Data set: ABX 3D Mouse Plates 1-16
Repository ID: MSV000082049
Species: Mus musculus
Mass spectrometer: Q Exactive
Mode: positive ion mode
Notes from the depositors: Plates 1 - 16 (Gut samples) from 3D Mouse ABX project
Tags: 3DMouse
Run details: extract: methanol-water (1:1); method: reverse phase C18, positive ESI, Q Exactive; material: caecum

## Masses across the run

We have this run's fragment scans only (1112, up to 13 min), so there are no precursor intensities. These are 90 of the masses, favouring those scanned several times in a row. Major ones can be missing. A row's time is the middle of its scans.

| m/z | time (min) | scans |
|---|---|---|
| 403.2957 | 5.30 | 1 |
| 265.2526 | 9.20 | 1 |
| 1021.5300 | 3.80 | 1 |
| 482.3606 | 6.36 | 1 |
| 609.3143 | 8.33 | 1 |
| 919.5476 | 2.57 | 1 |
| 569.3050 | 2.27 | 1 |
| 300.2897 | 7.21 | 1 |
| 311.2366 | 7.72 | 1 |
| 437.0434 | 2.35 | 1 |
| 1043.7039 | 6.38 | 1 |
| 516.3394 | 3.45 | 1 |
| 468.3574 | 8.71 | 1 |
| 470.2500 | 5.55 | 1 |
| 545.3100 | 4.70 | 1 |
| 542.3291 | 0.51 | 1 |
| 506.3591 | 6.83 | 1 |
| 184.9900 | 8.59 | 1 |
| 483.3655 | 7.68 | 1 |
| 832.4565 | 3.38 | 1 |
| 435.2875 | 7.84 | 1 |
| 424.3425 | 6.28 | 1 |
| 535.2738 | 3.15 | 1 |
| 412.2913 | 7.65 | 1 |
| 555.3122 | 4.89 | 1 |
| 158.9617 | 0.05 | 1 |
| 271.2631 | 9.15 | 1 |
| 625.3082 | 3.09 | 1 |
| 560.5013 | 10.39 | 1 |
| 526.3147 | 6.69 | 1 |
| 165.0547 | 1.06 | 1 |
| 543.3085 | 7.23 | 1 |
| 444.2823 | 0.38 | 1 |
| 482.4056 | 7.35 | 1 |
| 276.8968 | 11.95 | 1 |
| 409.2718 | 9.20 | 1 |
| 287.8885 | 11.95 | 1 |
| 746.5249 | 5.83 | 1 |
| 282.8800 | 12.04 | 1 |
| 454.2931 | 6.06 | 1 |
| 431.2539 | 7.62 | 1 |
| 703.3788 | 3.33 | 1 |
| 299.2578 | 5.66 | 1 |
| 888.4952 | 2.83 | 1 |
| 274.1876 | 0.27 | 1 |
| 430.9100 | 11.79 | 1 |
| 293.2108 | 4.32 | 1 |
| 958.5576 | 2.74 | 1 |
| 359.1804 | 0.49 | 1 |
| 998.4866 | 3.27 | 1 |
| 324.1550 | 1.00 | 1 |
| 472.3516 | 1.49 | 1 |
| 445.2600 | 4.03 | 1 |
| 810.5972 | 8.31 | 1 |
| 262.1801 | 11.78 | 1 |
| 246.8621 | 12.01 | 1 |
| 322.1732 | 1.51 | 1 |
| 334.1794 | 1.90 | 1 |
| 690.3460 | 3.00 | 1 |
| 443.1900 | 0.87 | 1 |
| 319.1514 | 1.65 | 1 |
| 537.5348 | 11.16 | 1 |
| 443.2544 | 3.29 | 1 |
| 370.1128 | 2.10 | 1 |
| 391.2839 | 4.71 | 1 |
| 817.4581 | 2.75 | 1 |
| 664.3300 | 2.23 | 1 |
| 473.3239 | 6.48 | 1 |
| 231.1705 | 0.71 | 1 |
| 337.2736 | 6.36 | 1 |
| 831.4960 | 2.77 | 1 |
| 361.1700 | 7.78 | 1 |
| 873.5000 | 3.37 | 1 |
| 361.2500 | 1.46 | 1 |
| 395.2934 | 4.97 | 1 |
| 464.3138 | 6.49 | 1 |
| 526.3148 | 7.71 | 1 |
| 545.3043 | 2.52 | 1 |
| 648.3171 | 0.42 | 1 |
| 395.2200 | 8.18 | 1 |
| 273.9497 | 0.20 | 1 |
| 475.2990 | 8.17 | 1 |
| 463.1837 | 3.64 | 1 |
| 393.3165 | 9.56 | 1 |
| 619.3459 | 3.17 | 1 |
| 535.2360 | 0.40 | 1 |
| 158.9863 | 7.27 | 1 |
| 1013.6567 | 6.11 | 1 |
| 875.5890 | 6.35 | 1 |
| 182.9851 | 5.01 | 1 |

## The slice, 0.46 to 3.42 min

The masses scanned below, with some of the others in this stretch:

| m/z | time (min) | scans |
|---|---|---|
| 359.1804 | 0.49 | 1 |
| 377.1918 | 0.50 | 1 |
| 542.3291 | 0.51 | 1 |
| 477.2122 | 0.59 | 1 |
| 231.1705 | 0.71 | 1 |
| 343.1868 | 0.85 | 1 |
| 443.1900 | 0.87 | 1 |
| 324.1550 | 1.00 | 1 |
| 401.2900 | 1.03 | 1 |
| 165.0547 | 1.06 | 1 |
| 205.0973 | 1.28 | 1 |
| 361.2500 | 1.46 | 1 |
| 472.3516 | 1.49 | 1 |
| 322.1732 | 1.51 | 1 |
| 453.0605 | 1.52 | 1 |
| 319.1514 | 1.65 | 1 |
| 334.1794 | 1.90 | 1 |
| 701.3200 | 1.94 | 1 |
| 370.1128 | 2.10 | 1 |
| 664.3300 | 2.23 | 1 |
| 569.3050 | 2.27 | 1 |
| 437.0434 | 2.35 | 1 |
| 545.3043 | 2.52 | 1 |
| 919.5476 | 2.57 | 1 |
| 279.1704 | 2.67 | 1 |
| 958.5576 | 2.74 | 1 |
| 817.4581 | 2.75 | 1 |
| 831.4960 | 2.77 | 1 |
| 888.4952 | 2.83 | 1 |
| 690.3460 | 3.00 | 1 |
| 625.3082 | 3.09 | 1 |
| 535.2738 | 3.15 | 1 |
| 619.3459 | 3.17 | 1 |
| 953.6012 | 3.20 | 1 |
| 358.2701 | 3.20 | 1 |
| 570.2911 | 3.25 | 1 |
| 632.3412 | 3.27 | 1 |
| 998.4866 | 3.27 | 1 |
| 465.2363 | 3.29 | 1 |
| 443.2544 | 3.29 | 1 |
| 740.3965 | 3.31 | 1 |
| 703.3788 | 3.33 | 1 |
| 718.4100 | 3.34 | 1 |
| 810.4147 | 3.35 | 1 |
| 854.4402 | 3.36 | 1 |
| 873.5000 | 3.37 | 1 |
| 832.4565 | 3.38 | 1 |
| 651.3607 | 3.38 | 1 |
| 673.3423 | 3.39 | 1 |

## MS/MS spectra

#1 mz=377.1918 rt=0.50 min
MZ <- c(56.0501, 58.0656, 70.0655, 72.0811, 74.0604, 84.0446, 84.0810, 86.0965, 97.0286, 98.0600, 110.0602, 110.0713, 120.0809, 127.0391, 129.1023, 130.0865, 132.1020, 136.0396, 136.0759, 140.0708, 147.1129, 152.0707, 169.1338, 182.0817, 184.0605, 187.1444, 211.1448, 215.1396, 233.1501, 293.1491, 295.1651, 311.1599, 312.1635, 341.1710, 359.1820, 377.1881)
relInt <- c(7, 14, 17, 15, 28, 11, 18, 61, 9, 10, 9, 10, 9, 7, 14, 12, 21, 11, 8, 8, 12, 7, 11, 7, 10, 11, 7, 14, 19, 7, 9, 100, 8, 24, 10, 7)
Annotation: Best ion formula, uncertain: C16H29N2O8+.
Peaks: 56.0501: C3H6N+ | 58.0656: C3H8N+ | 70.0655: C4H8N+ | 72.0811: C4H10N+ | 74.0604: C3H8NO+ | 84.0446: C4H6NO+ | 84.0810: C5H10N+ | 86.0965: C5H12N+ | 97.0286: C5H5O2+ | 98.0600: C5H8NO+ | 110.0602: C6H8NO+ | 120.0809: C8H10N+ | 127.0391: C6H7O3+ | 129.1023: C6H13N2O+ | 130.0865: C6H12NO2+ | 132.1020: C6H14NO2+ | 136.0396: C7H6NO2+ | 136.0759: C8H10NO+ | 140.0708: C7H10NO2+ | 147.1129: C6H15N2O2+ | 152.0707: C8H10NO2+ | 169.1338: C9H17N2O+ | 182.0817: C9H12NO3+ | 184.0605: C8H10NO4+ | 187.1444: C9H19N2O2+ | 211.1448: C11H19N2O2+ | 215.1396: C10H19N2O3+ | 233.1501: C10H21N2O4+ | 293.1491: C15H21N2O4+ | 295.1651: C15H23N2O4+ | 311.1599: C15H23N2O5+ | 341.1710: C16H25N2O6+ loss of 2 H2O | 359.1820: C16H27N2O7+ loss of H2O | 377.1881: C16H29N2O8+ precursor

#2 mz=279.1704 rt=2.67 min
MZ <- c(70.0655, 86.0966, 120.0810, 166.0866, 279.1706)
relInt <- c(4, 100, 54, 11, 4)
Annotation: The ion is C15H23N2O3+. Likely class: Carboxylic acids and derivatives.
Peaks: 86.0966: C5H12N+ | 120.0810: C8H10N+ | 166.0866: C9H12NO2+ | 279.1706: C15H23N2O3+ precursor

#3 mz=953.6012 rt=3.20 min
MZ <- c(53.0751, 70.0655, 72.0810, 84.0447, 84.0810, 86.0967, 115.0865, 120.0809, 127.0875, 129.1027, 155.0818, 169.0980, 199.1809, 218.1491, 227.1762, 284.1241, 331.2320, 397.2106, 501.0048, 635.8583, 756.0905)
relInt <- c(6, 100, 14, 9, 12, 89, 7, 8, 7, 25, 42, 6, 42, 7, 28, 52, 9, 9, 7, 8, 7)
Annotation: Ion C45H81N10O12+, likely [M+H]+ of C45H80N10O12; structure open.
Peaks: 70.0655: C4H8N+ | 72.0810: C4H10N+ | 84.0447: C4H6NO+ | 84.0810: C5H10N+ | 86.0967: C5H12N+ | 115.0865: C5H11N2O+ | 120.0809: C8H10N+ | 127.0875: C6H11N2O+ | 129.1027: C6H13N2O+ | 155.0818: C7H11N2O2+ | 169.0980: C8H13N2O2+ | 199.1809: C11H23N2O+ | 227.1762: C12H23N2O2+ | 284.1241: C12H18N3O5+ | 331.2320: C11H27N10O2+ | 397.2106: C19H25N8O2+

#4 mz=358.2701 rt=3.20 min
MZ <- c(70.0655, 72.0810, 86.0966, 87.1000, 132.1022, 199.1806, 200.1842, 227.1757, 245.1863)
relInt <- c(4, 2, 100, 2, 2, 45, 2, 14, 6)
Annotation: Ion C18H36N3O4+, likely [M+H]+ of C18H35N3O4; structure open.
Candidates for C18H35N3O4 [M+H]+, with the chance of each: Leu-leu-leu, CC(C)CC(N)C(=O)NC(CC(C)C)C(=O)NC(CC(C)C)C(=O)O 0.15 | Ile-Ile-Ile, CCC(C)C(N)C(=O)NC(C(=O)NC(C(=O)O)C(C)CC)C(C)CC 0.04 | none of these 0.81
Peaks: 86.0966: C5H12N+ | 199.1806: C11H23N2O+ | 227.1757: C12H23N2O2+ | 245.1863: C12H25N2O3+

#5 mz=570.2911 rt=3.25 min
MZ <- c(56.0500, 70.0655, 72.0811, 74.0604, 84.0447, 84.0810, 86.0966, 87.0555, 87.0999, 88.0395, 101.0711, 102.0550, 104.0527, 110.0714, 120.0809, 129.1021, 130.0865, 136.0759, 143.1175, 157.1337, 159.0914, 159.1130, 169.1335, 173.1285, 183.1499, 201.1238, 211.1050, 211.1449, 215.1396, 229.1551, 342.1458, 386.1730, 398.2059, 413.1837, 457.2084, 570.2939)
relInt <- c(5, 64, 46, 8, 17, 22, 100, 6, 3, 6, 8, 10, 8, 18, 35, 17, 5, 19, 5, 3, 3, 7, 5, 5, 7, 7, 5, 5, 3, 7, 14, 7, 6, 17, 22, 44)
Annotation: Best ion formula, uncertain: C29H40N5O7+. This spectrum alone may not be enough to confirm it.
Peaks: 56.0500: C3H6N+ | 70.0655: C4H8N+ | 72.0811: C4H10N+ | 74.0604: C3H8NO+ | 84.0447: C4H6NO+ | 84.0810: C5H10N+ | 86.0966: C5H12N+ | 87.0555: C3H7N2O+ | 88.0395: C3H6NO2+ | 101.0711: C4H9N2O+ | 102.0550: C4H8NO2+ | 110.0714: C5H8N3+ | 120.0809: C8H10N+ | 129.1021: C6H13N2O+ | 130.0865: C6H12NO2+ | 136.0759: C8H10NO+ | 143.1175: C7H15N2O+ | 159.1130: C7H15N2O2+ | 169.1335: C9H17N2O+ | 173.1285: C8H17N2O2+ | 183.1499: C10H19N2O+ | 201.1238: C9H17N2O3+ | 211.1449: C11H19N2O2+ | 229.1551: C11H21N2O3+ | 342.1458: C18H20N3O4+ | 457.2084: C23H29N4O6+ | 570.2939: C29H40N5O7+ precursor

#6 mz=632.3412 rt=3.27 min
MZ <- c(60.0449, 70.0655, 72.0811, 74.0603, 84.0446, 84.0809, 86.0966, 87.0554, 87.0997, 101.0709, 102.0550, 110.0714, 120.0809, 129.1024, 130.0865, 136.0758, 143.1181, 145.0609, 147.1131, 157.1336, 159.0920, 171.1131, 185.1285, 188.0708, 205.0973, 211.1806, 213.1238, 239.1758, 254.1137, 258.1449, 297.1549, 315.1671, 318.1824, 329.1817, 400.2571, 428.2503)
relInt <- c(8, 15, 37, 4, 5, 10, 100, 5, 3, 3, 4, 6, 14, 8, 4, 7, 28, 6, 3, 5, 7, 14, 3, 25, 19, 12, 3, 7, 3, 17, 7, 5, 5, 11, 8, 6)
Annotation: Best ion formula, uncertain: C30H46N7O8+.
Peaks: 60.0449: C2H6NO+ | 70.0655: C4H8N+ | 72.0811: C4H10N+ | 84.0446: C4H6NO+ | 84.0809: C5H10N+ | 86.0966: C5H12N+ | 87.0554: C3H7N2O+ | 110.0714: C5H8N3+ | 120.0809: C8H10N+ | 129.1024: C6H13N2O+ | 136.0758: C8H10NO+ | 143.1181: C7H15N2O+ | 145.0609: C5H9N2O3+ | 157.1336: C8H17N2O+ | 159.0920: C10H11N2+ | 171.1131: C8H15N2O2+ | 188.0708: C11H10NO2+ | 205.0973: C11H13N2O2+ | 211.1806: C12H23N2O+ | 239.1758: C13H23N2O2+ | 258.1449: C11H20N3O4+ | 297.1549: C12H25O8+ | 315.1671: C13H23N4O5+ | 318.1824: C17H24N3O3+ | 329.1817: C14H25N4O5+ | 400.2571: C18H34N5O5+ | 428.2503: C19H34N5O6+

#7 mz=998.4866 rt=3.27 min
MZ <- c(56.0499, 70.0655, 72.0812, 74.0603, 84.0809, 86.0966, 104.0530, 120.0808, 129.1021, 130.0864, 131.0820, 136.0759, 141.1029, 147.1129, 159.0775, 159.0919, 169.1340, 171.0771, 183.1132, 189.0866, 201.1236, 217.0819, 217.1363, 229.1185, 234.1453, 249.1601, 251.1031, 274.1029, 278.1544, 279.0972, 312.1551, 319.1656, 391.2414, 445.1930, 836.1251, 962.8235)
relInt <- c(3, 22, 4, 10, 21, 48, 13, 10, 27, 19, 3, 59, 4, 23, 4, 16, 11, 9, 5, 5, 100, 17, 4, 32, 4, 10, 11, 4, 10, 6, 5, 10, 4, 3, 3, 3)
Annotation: Ion C44H72N9O15S+, likely [M+H]+ of C44H71N9O15S; structure open.
Candidates for C44H71N9O15S [M+H]+, with the chance of each: CSCCC(NC(=O)C(CC(C)C)NC(=O)C(Cc1ccc(O)cc1)NC(=O)C(CC(=O)O)NC(=O)C(NC(=O)C(CC(C)C)NC(=O)C(N)CC(=O)O)C(C)O)C(=O)NC(CCCCN)C(=O)O (in silico) 0.10 | none of these 0.90
Peaks: 70.0655: C4H8N+ | 72.0812: C4H10N+ | 74.0603: C3H8NO+ | 84.0809: C5H10N+ | 86.0966: C5H12N+ | 104.0530: C4H10NS+ | 120.0808: C8H10N+ | 129.1021: C6H13N2O+ | 130.0864: C6H12NO2+ | 136.0759: C8H10NO+ | 147.1129: C6H15N2O2+ | 159.0919: C10H11N2+ | 169.1340: C9H17N2O+ | 171.0771: C7H11N2O3+ | 189.0866: C7H13N2O4+ | 201.1236: C9H17N2O3+ | 217.0819: C8H13N2O5+ | 279.0972: C13H15N2O5+ | 312.1551: C14H22N3O5+

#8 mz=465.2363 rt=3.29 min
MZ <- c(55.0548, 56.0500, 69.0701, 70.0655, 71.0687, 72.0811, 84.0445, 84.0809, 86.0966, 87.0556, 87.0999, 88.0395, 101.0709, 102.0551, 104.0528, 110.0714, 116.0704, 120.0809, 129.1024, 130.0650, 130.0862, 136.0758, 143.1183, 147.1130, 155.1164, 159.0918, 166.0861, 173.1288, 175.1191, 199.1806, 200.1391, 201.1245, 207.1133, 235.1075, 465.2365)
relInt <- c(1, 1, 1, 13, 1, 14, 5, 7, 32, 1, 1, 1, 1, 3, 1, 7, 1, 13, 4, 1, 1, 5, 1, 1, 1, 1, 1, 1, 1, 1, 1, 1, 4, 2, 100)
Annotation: Best ion formula, uncertain: C25H34N2NaO5+. Another ion of the same compound would help confirm this.
Peaks: 70.0655: C4H8N+ | 72.0811: C4H10N+ | 84.0445: C4H6NO+ | 84.0809: C5H10N+ | 86.0966: C5H12N+ | 88.0395: C3H6NO2+ | 102.0551: C4H8NO2+ | 120.0809: C8H10N+ | 129.1024: C6H13N2O+ | 136.0758: C8H10NO+ | 207.1133: C11H15N2O2+ | 235.1075: C12H15N2O3+ | 465.2365: C25H34N2NaO5+ precursor

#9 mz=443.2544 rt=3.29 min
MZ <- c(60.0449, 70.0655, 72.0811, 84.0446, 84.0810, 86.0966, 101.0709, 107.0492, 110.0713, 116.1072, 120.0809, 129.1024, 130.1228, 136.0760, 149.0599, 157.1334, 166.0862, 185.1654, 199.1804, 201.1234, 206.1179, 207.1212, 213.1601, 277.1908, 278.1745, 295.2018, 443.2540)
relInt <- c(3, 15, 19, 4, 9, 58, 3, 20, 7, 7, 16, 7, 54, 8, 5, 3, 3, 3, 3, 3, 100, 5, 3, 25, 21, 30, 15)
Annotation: Ion C25H35N2O5+, likely [M+H]+ of C25H34N2O5; structure open. A better scan would help confirm this.
Candidates for C25H34N2O5 [M+H]+, with the chance of each: O=C(CCc1ccc(O)cc1)NCCCN(CCCCO)C(=O)CCc1ccc(O)cc1 (in silico) 0.13 | none of these 0.87
Peaks: 70.0655: C4H8N+ | 72.0811: C4H10N+ | 84.0810: C5H10N+ | 86.0966: C5H12N+ | 107.0492: C7H7O+ | 116.1072: C6H14NO+ | 120.0809: C8H10N+ | 129.1024: C6H13N2O+ | 130.1228: C7H16NO+ | 136.0760: C8H10NO+ | 149.0599: C9H9O2+ | 206.1179: C12H16NO2+ | 277.1908: C16H25N2O2+ | 278.1745: C16H24NO3+ | 295.2018: C16H27N2O3+ | 443.2540: C25H35N2O5+ precursor

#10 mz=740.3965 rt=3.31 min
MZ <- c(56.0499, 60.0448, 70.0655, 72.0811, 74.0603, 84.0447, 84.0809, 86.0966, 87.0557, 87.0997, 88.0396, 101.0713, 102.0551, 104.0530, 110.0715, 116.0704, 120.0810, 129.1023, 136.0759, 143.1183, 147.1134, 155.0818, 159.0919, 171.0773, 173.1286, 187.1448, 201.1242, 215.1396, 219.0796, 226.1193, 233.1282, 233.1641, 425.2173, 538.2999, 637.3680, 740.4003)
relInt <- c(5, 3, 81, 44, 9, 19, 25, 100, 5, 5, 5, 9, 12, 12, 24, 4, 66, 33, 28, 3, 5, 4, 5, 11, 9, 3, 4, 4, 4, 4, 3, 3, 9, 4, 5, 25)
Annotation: Best ion formula, uncertain: C35H55N7NaO9+. Another ion of the same compound would help confirm this.
Peaks: 56.0499: C3H6N+ | 70.0655: C4H8N+ | 72.0811: C4H10N+ | 74.0603: C3H8NO+ | 84.0447: C4H6NO+ | 84.0809: C5H10N+ | 86.0966: C5H12N+ | 87.0557: C3H7N2O+ | 88.0396: C3H6NO2+ | 101.0713: C4H9N2O+ | 102.0551: C4H8NO2+ | 110.0715: C5H8N3+ | 120.0810: C8H10N+ | 129.1023: C6H13N2O+ | 136.0759: C8H10NO+ | 147.1134: C6H15N2O2+ | 155.0818: C7H11N2O2+ | 159.0919: C10H11N2+ | 173.1286: C8H17N2O2+ | 226.1193: C10H16N3O3+ | 637.3680: C32H50N6NaO6+ | 740.4003: C35H55N7NaO9+ precursor

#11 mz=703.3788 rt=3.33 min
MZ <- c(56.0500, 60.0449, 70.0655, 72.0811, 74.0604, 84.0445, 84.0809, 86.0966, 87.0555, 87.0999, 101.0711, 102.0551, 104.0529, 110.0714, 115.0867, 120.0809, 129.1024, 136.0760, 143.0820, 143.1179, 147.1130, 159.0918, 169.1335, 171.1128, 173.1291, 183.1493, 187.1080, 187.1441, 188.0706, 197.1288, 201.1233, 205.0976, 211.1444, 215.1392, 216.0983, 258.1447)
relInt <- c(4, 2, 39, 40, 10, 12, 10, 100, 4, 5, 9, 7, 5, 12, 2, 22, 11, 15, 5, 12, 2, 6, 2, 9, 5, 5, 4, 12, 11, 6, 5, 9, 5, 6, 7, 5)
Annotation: Low-mass fragments fit 171.1128 C8H15N2O2+, 159.0918 C10H11N2+, 143.1179 C7H15N2O+, 136.0760 C8H10NO+, 129.1024 C6H13N2O+, 120.0809 C8H10N+, 110.0714 C5H8N3+, 102.0551 C4H8NO2+, 101.0711 C4H9N2O+, 86.0966 C5H12N+, 84.0809 C5H10N+, 84.0445 C4H6NO+, 74.0604 C3H8NO+, 72.0811 C4H10N+, 70.0655 C4H8N+. Commonly read as 136.0760 (tyrosine immonium), 120.0809 (phenylalanine immonium), 86.0966 (leucine or isoleucine immonium), though other structures fit.

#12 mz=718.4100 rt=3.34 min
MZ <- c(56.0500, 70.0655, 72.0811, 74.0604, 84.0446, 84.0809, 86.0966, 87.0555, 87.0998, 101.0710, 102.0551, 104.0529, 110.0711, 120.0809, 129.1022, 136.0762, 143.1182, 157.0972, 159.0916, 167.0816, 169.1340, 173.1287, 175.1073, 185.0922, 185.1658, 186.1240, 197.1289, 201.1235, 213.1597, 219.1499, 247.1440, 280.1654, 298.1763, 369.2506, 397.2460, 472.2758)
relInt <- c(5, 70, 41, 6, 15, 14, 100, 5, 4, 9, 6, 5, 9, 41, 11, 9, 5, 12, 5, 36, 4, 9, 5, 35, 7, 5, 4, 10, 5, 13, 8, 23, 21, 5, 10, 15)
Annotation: Ion C35H56N7O9+, likely [M+H]+ of C35H55N7O9; structure open.
Peaks: 56.0500: C3H6N+ | 70.0655: C4H8N+ | 72.0811: C4H10N+ | 74.0604: C3H8NO+ | 84.0446: C4H6NO+ | 84.0809: C5H10N+ | 86.0966: C5H12N+ | 87.0555: C3H7N2O+ | 101.0710: C4H9N2O+ | 102.0551: C4H8NO2+ | 110.0711: C5H8N3+ | 120.0809: C8H10N+ | 129.1022: C6H13N2O+ | 136.0762: C8H10NO+ | 143.1182: C7H15N2O+ | 157.0972: C7H13N2O2+ | 159.0916: C10H11N2+ | 167.0816: C8H11N2O2+ | 169.1340: C9H17N2O+ | 173.1287: C8H17N2O2+ | 175.1073: C7H15N2O3+ | 185.0922: C8H13N2O3+ | 185.1658: C10H21N2O+ | 186.1240: C8H16N3O2+ | 197.1289: C10H17N2O2+ | 201.1235: C9H17N2O3+ | 213.1597: C11H21N2O2+ | 219.1499: C13H19N2O+ | 247.1440: C14H19N2O2+ | 280.1654: C14H22N3O3+ | 298.1763: C14H24N3O4+ | 369.2506: C18H33N4O4+ | 397.2460: C19H33N4O5+ | 472.2758: C21H38N5O7+

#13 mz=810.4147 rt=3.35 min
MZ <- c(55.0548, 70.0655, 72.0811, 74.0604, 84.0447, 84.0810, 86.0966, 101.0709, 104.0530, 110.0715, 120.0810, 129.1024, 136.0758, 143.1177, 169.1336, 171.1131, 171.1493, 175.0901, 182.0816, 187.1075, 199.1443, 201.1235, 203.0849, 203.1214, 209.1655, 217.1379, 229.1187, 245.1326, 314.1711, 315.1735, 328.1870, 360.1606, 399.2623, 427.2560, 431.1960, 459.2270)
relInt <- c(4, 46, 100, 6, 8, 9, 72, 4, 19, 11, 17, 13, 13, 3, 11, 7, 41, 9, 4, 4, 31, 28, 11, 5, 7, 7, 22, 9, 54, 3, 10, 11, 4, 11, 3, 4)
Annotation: Best ion formula, uncertain: C37H57N9NaO10+. Another ion of the same compound would help confirm this.
Peaks: 70.0655: C4H8N+ | 72.0811: C4H10N+ | 74.0604: C3H8NO+ | 84.0447: C4H6NO+ | 84.0810: C5H10N+ | 86.0966: C5H12N+ | 110.0715: C5H8N3+ | 120.0810: C8H10N+ | 129.1024: C6H13N2O+ | 136.0758: C8H10NO+ | 169.1336: C9H17N2O+ | 171.1131: C8H15N2O2+ | 171.1493: C9H19N2O+ | 199.1443: C10H19N2O2+ | 201.1235: C9H17N2O3+ | 209.1655: C12H21N2O+ | 229.1187: C10H17N2O4+

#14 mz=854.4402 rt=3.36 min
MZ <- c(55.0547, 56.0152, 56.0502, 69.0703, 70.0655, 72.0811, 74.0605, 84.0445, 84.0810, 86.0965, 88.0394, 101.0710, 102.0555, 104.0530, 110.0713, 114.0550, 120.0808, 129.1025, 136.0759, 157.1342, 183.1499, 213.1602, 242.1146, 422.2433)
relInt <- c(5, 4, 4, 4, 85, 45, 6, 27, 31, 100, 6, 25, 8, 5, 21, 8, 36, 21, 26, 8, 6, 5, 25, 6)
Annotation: Best ion formula, uncertain: C39H61N9NaO11+. Another ion of the same compound would help confirm this.
Peaks: 55.0547: C4H7+ | 56.0502: C3H6N+ | 69.0703: C5H9+ | 70.0655: C4H8N+ | 72.0811: C4H10N+ | 74.0605: C3H8NO+ | 84.0445: C4H6NO+ | 84.0810: C5H10N+ | 86.0965: C5H12N+ | 88.0394: C3H6NO2+ | 101.0710: C4H9N2O+ | 102.0555: C4H8NO2+ | 110.0713: C5H8N3+ | 114.0550: C5H8NO2+ | 120.0808: C8H10N+ | 129.1025: C6H13N2O+ | 136.0759: C8H10NO+ | 157.1342: C8H17N2O+ | 183.1499: C10H19N2O+ | 213.1602: C11H21N2O2+

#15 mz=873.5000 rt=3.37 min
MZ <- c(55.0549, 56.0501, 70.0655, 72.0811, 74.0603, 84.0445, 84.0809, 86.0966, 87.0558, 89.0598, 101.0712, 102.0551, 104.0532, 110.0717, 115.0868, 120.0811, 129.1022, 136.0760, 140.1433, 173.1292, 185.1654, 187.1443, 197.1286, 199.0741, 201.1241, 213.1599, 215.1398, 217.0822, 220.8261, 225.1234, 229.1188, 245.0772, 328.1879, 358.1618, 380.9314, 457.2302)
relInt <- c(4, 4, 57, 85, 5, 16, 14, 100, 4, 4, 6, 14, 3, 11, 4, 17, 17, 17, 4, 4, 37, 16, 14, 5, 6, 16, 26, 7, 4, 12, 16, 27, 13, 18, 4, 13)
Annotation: Low-mass fragments fit 136.0760 C8H10NO+, 129.1022 C6H13N2O+, 120.0811 C8H10N+, 110.0717 C5H8N3+, 102.0551 C4H8NO2+, 101.0712 C4H9N2O+, 86.0966 C5H12N+, 84.0809 C5H10N+, 84.0445 C4H6NO+, 74.0603 C3H8NO+, 72.0811 C4H10N+, 70.0655 C4H8N+. Commonly read as 136.0760 (tyrosine immonium), 120.0811 (phenylalanine immonium), 86.0966 (leucine or isoleucine immonium), though other structures fit.

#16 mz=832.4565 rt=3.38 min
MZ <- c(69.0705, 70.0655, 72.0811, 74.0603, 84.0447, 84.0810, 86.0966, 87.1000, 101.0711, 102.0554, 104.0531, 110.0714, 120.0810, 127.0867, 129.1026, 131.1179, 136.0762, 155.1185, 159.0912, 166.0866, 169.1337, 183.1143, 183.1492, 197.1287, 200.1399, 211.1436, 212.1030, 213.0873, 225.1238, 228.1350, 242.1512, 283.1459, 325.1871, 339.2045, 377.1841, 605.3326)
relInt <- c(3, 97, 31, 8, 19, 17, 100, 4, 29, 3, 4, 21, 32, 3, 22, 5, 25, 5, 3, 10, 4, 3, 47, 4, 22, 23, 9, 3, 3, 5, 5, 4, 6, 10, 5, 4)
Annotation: Ion C39H62N9O11+, likely [M+H]+ of C39H61N9O11; structure open. Likely class: Polypeptides. A better scan would help confirm this.
Peaks: 70.0655: C4H8N+ | 72.0811: C4H10N+ | 74.0603: C3H8NO+ | 84.0447: C4H6NO+ | 84.0810: C5H10N+ | 86.0966: C5H12N+ | 101.0711: C4H9N2O+ | 110.0714: C5H8N3+ | 120.0810: C8H10N+ | 129.1026: C6H13N2O+ | 131.1179: C6H15N2O+ | 136.0762: C8H10NO+ | 155.1185: C8H15N2O+ | 166.0866: C9H12NO2+ | 183.1492: C10H19N2O+ | 200.1399: C9H18N3O2+ | 211.1436: C11H19N2O2+ | 212.1030: C9H14N3O3+ | 228.1350: C10H18N3O3+ | 377.1841: C19H21N8O+

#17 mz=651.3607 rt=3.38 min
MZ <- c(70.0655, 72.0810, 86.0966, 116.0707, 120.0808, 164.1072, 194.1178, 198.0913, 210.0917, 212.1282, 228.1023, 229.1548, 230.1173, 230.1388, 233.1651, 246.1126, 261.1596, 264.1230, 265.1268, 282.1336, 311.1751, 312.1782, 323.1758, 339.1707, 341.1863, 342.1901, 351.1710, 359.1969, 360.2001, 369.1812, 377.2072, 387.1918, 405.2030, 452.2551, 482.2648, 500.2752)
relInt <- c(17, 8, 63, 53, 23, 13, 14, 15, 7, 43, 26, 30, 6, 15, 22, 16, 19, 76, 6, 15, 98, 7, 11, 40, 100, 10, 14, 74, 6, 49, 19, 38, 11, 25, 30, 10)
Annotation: Best ion formula, uncertain: C32H51N4O10+.
Peaks: 70.0655: C4H8N+ | 72.0810: C4H10N+ | 86.0966: C5H12N+ | 116.0707: C5H10NO2+ | 120.0808: C8H10N+ | 164.1072: C10H14NO+ | 194.1178: C11H16NO2+ | 198.0913: C13H12NO+ | 210.0917: C14H12NO+ | 212.1282: C11H18NO3+ | 228.1023: C14H14NO2+ | 229.1548: C11H21N2O3+ | 230.1173: C14H16NO2+ | 230.1388: C11H20NO4+ | 233.1651: C14H21N2O+ | 246.1126: C14H16NO3+ | 261.1596: C15H21N2O2+ | 264.1230: C14H18NO4+ | 282.1336: C14H20NO5+ | 311.1751: C19H23N2O2+ | 323.1758: C20H23N2O2+ | 339.1707: C20H23N2O3+ | 341.1863: C20H25N2O3+ | 351.1710: C21H23N2O3+ | 359.1969: C20H27N2O4+ | 369.1812: C21H25N2O4+ | 377.2072: C20H29N2O5+ | 387.1918: C21H27N2O5+ | 405.2030: C21H29N2O6+ | 452.2551: C28H36O5+• | 482.2648: C24H38N2O8+• | 500.2752: C27H38N3O6+

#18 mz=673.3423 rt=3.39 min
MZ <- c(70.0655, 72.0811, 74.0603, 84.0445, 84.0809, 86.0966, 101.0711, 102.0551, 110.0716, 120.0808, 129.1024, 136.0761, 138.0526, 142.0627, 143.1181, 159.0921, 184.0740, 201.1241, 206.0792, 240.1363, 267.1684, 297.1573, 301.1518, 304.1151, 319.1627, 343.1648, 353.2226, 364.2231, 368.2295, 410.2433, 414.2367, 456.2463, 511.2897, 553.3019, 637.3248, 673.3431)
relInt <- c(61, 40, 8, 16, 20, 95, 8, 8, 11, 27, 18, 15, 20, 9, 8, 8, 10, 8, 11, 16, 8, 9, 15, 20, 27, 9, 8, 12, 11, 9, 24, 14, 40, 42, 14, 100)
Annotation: Best ion formula, uncertain: C32H50N4NaO10+.
Peaks: 70.0655: C4H8N+ | 72.0811: C4H10N+ | 74.0603: C3H8NO+ | 84.0445: C4H6NO+ | 84.0809: C5H10N+ | 86.0966: C5H12N+ | 101.0711: C4H9N2O+ | 102.0551: C4H8NO2+ | 110.0716: C5H8N3+ | 120.0808: C8H10N+ | 129.1024: C6H13N2O+ | 136.0761: C8H10NO+ | 138.0526: C5H9NNaO2+ | 142.0627: C8H9NNa+ | 143.1181: C7H15N2O+ | 159.0921: C10H11N2+ | 201.1241: C9H17N2O3+ | 206.0792: C9H13NNaO3+ | 240.1363: C14H19NNaO+ | 267.1684: C12H24N2NaO3+ | 343.1648: C19H23N2O4+ | 353.2226: C22H29N2O2+ | 364.2231: C19H30N3O4+ | 368.2295: C16H34NO8+ | 414.2367: C21H33N3NaO4+ | 456.2463: C23H35N3NaO5+ | 511.2897: C26H40N4NaO5+ | 673.3431: C32H50N4NaO10+ precursor

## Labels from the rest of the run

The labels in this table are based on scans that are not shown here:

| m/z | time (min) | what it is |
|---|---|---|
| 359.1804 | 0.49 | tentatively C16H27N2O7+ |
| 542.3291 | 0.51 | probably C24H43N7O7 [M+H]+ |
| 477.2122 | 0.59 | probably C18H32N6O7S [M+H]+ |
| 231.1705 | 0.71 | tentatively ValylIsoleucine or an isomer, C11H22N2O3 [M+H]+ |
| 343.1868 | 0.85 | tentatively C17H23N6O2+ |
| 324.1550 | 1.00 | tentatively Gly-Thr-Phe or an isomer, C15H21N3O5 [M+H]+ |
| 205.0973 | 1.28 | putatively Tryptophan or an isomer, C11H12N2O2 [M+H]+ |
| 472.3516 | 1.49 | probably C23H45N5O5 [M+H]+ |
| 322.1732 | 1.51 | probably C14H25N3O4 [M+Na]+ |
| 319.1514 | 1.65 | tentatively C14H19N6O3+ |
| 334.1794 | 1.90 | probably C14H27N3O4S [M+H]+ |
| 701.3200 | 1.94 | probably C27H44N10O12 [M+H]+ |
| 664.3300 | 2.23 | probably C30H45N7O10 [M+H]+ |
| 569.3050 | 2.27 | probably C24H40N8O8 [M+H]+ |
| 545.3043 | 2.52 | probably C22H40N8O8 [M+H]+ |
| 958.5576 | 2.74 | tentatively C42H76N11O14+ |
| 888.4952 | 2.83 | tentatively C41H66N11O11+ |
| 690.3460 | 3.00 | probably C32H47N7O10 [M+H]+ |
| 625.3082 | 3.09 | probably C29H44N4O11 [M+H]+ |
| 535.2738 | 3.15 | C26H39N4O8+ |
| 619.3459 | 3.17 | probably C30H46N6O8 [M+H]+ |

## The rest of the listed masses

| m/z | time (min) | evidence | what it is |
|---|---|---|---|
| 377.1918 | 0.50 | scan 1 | tentatively C16H29N2O8+ |
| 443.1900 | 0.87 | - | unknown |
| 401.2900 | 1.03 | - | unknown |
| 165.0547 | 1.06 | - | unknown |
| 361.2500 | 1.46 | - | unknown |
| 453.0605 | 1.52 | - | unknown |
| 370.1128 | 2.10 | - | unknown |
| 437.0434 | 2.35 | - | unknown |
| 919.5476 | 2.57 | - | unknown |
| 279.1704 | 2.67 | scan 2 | C15H23N2O3+ |
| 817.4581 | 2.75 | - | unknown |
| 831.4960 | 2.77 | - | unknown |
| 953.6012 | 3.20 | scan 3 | probably C45H80N10O12 [M+H]+ |
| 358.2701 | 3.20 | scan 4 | probably C18H35N3O4 [M+H]+ |
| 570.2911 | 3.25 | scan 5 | tentatively C29H40N5O7+ |
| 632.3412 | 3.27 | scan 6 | tentatively C30H46N7O8+ |
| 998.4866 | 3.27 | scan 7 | probably C44H71N9O15S [M+H]+ |
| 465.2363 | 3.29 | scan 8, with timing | probably [M+Na]+ of the molecule that gives 443.2544 (C25H34N2O5) |
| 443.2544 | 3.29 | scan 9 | probably C25H34N2O5 [M+H]+ |
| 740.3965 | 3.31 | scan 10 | tentatively C35H55N7NaO9+ |
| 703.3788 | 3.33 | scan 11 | unknown |
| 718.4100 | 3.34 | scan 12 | probably C35H55N7O9 [M+H]+ |
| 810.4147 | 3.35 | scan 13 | tentatively C37H57N9NaO10+ |
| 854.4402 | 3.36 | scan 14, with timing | probably [M+Na]+ of the molecule that gives 832.4565 (C39H61N9O11) |
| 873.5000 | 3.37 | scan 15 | unknown |
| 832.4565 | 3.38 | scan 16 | probably C39H61N9O11 [M+H]+ |
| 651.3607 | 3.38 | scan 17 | tentatively C32H51N4O10+ |
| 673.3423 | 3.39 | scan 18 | tentatively C32H50N4NaO10+ |

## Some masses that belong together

- At 3.29 min, 2 masses probably come from one molecule, C25H34N2O5: 443.2544 [M+H]+ and 465.2363 [M+Na]+.
- At 3.38 min, 2 masses probably come from one molecule, C39H61N9O11: 832.4565 [M+H]+ and 854.4402 [M+Na]+.